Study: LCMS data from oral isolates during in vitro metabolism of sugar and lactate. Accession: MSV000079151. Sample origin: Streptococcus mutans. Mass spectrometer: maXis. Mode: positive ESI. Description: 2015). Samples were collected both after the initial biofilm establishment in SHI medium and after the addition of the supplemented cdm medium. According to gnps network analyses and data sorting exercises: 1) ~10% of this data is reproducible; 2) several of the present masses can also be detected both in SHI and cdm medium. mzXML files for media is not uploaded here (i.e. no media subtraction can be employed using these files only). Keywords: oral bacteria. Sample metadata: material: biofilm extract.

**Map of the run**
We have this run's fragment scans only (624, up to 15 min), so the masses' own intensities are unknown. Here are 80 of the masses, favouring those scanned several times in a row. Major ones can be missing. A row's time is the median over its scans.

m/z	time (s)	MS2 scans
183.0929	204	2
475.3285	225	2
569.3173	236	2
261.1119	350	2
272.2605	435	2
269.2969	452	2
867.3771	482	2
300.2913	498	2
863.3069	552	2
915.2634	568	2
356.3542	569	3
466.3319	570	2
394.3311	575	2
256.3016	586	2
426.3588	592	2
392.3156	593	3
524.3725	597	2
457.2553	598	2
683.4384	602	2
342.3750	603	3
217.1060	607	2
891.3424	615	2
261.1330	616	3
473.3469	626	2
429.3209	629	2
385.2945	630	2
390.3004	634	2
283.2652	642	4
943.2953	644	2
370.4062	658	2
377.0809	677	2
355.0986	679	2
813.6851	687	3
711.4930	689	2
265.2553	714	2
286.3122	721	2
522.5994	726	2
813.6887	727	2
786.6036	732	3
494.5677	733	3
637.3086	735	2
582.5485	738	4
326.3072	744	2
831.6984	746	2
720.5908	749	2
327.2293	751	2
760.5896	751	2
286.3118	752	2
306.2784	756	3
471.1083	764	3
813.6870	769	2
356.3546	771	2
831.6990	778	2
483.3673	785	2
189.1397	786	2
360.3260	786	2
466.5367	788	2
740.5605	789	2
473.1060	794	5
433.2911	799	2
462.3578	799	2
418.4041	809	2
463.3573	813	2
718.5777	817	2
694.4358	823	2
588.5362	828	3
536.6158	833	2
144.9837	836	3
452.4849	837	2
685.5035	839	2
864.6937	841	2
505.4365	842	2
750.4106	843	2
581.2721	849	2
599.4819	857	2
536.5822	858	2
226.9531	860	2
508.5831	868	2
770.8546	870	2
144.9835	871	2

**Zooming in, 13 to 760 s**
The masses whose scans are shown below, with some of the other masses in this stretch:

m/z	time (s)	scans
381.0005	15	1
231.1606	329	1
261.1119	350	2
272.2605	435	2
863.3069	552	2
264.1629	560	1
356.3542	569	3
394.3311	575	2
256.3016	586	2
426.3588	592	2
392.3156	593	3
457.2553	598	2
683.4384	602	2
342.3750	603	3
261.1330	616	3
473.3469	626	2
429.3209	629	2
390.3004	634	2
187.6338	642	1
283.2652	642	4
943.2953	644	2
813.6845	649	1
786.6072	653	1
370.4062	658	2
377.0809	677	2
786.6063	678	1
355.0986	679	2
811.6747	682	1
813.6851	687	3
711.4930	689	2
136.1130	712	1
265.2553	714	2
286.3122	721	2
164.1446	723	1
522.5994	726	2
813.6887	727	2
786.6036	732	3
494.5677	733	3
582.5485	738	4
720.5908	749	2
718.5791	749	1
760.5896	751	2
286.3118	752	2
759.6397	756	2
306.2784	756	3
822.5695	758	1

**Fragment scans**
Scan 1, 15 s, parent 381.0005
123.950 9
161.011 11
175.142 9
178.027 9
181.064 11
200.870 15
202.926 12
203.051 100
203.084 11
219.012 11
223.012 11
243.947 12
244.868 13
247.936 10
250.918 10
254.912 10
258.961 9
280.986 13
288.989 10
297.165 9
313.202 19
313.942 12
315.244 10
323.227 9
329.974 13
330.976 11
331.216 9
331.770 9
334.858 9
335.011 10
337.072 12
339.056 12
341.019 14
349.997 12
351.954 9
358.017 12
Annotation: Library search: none. Tentative formulas, best first: C16H15BrClN2O2+ 0.10.

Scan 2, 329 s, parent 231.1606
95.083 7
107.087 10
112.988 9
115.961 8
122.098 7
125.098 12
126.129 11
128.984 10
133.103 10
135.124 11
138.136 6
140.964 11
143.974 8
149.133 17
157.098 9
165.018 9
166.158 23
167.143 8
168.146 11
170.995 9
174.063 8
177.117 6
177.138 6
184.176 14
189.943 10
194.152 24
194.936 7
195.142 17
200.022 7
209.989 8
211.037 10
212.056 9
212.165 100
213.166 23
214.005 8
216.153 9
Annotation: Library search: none. No formula scored well. Low-mass fragments fit 126.129 C8H16N+, 125.098 C8H13O+.

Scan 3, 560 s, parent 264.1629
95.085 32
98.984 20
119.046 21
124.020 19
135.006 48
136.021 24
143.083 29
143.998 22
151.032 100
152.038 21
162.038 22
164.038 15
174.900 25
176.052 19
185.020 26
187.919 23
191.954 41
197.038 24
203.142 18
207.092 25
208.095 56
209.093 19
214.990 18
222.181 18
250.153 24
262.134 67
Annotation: Best ion formula, uncertain: C15H23N2S+. The selected precursor is its M+1 isotope peak.

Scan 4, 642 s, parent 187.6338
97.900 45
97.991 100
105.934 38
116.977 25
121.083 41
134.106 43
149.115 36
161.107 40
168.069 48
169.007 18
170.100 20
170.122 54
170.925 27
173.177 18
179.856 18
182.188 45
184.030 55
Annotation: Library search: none. No formula scored well.

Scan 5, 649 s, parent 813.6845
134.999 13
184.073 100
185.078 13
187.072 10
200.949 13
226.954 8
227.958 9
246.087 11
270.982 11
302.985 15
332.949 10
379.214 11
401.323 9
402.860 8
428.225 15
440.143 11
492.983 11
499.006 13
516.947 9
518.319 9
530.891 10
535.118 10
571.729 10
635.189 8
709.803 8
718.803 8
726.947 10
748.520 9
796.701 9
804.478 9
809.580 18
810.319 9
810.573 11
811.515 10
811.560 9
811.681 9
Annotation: Level 3: SM 42:2;O2 | C47H93N2O6P | [M+H]+.
Peak assignments: 246.087 = C10H17NO4P+; 184.073 = C5H15NO4P+

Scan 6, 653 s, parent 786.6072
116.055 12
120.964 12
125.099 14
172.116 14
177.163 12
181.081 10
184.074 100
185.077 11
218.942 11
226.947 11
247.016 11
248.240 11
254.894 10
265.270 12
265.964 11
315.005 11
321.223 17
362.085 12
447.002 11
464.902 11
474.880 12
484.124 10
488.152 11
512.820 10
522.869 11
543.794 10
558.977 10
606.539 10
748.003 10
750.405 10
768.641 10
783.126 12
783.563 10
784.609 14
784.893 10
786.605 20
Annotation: Lipid: PC 36:2 (C44H84NO8P, [M+H]+).
Peak assignments: 786.605 = C44H85NO8P+ (precursor); 177.163 = C13H21+

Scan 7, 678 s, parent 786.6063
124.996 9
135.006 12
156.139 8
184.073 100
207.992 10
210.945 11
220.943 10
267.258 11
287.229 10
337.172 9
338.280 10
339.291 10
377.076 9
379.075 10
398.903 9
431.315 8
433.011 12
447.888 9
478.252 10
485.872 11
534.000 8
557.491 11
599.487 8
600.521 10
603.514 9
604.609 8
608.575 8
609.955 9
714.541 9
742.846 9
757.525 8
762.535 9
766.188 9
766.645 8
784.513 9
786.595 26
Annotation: Fragments are those of a phosphatidylcholine. Mass fits PC 36:2, C44H84NO8P, as [M+H]+.
Peak assignments: 786.595 = C44H85NO8P+ (precursor); 714.541 = C40H77NO7P+ (C4H8O lost); 608.575 = C42H74NO+; 557.491 = C37H65O3+; 478.252 = C22H41NO8P+; 431.315 = C27H43O4+; 339.291 = C21H39O3+; 156.139 = C9H18NO+

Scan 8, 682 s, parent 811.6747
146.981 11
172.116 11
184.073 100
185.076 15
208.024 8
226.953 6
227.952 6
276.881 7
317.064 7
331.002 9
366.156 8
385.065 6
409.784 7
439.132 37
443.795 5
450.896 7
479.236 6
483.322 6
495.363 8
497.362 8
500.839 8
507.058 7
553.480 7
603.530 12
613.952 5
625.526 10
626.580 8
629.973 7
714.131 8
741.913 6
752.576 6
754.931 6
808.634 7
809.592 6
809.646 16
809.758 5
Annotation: Probably SM 42:3;O2, C47H91N2O6P, as [M+H]+.

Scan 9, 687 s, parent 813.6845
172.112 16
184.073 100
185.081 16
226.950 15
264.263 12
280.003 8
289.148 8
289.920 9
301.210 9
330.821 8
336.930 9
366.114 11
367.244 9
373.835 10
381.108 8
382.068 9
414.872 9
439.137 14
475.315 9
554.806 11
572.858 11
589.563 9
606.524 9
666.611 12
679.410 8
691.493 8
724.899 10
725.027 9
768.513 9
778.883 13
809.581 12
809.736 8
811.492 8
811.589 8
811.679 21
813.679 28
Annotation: sphingomyelin; SM 42:2;O2; C47H93N2O6P; [M+H]+.
Peak assignments: 813.679 = C47H94N2O6P+ (precursor); 606.524 = C34H73NO5P+; 475.315 = C25H48O6P+; 172.112 = C12H14N+

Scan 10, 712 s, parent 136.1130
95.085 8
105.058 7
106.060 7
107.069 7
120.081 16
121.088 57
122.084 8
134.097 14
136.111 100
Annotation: Ion formula C9H14N+; adduct and structure open.
Peak assignments: 136.111 = C9H14N+ (precursor); 120.081 = C8H10N+ (CH4 lost); 95.085 = C7H11+ (C2H3N lost)

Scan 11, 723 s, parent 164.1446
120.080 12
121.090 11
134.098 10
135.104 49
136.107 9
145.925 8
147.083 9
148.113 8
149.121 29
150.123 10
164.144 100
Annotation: Likely formula C11H17N ([M+H]+, ion C11H18N+).
Peak assignments: 164.144 = C11H18N+ (precursor); 148.113 = C10H14N+ (CH4 lost); 120.080 = C8H10N+ (C3H8 lost)

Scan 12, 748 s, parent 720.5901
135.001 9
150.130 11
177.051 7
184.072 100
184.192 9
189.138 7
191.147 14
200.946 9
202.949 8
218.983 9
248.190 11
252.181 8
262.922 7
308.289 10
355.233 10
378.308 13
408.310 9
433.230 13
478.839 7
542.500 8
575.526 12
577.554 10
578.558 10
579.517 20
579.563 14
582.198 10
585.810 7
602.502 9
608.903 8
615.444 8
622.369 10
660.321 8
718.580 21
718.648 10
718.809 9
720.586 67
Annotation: [M+H]+ of PC O-32:0, C40H82NO7P (rule-based lipid annotation).
Peak assignments: 720.586 = C40H83NO7P+ (precursor); 579.517 = C33H72O5P+; 577.554 = C38H73O3+; 378.308 = C20H45NO3P+; 184.072 = C5H15NO4P+

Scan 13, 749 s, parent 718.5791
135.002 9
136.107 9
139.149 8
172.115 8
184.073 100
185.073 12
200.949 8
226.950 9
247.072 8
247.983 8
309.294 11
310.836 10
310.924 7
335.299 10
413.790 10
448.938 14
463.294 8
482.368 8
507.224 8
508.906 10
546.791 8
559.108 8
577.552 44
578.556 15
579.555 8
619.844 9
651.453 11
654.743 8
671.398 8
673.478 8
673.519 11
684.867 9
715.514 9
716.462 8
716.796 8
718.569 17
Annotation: ether phosphatidylcholine; PC O-32:1; C40H80NO7P; [M+H]+.
Peak assignments: 718.569 = C40H81NO7P+ (precursor); 673.519 = C38H74O7P+ (C2H7N lost); 577.552 = C38H73O3+; 247.072 = C10H16O5P+; 184.073 = C5H15NO4P+; 139.149 = C10H19+

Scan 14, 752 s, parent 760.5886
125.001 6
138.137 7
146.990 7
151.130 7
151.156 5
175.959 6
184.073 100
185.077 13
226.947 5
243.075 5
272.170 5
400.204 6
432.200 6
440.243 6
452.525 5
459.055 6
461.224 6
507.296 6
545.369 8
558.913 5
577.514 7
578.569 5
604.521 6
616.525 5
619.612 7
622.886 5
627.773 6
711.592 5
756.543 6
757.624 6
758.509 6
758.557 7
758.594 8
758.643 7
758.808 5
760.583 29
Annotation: Level 3: PC 34:1 | C42H82NO8P | [M+H]+. Only the total of carbons and double bonds is known.
Peak assignments: 760.583 = C42H83NO8P+ (precursor); 604.521 = C38H70NO4+; 578.569 = C41H72N+; 440.243 = C19H39NO8P+; 243.075 = C11H16O4P+; 125.001 = C2H6O4P+

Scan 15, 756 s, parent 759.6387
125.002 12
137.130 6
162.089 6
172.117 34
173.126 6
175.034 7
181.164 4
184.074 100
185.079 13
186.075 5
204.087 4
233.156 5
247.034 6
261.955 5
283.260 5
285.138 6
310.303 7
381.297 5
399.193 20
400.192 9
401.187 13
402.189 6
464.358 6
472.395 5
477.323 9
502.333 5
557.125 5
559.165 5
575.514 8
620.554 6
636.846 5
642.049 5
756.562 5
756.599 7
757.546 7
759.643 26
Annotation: SM 38:1;O2, C43H87N2O6P, [M+H]+; sphingomyelin by its class-specific fragments.
Peak assignments: 759.643 = C43H88N2O6P+ (precursor); 575.514 = C34H72O4P+; 283.260 = C18H35O2+

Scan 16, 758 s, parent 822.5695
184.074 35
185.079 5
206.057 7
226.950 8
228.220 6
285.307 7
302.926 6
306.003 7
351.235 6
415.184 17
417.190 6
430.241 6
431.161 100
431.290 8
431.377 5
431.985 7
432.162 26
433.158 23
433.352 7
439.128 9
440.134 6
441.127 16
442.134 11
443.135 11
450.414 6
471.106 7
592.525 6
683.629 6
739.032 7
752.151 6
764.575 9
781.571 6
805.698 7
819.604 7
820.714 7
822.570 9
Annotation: Best ion formula, uncertain: C46H81NO9P+.
Peak assignments: 822.570 = C46H81NO9P+ (precursor); 433.352 = C24H49O6+; 206.057 = C7H13NO4P+

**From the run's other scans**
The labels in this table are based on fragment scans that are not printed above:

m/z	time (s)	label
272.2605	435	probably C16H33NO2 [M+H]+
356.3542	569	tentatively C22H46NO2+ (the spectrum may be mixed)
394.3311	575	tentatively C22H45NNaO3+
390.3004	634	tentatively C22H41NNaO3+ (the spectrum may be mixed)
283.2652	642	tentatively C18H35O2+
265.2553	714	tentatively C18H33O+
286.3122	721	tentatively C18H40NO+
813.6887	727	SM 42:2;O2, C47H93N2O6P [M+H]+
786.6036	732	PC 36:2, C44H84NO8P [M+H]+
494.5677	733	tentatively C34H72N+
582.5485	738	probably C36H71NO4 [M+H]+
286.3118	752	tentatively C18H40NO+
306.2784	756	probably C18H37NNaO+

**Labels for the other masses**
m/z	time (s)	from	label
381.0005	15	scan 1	unknown
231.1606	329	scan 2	unknown
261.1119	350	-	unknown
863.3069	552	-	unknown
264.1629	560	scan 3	perhaps an isotope peak of C15H23N2S+
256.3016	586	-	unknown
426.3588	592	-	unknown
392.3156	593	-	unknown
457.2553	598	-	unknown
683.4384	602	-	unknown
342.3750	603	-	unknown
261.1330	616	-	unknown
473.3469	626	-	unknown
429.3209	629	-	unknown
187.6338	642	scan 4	unknown
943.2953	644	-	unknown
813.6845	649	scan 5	SM 42:2;O2, C47H93N2O6P [M+H]+
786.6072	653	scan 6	PC 36:2, C44H84NO8P [M+H]+
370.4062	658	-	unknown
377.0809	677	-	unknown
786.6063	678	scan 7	PC 36:2, C44H84NO8P [M+H]+
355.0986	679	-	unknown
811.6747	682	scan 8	likely SM 42:3;O2, C47H91N2O6P [M+H]+
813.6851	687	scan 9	SM 42:2;O2, C47H93N2O6P [M+H]+
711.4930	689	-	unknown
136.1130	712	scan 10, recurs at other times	C9H14N+ (perhaps background, or a peak's tail)
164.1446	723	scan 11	probably C11H17N [M+H]+
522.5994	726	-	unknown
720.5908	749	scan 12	PC O-32:0, C40H82NO7P [M+H]+
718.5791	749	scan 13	PC O-32:1, C40H80NO7P [M+H]+
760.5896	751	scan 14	PC 34:1, C42H82NO8P [M+H]+
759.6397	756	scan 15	SM 38:1;O2, C43H87N2O6P [M+H]+
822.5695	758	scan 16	tentatively C46H81NO9P+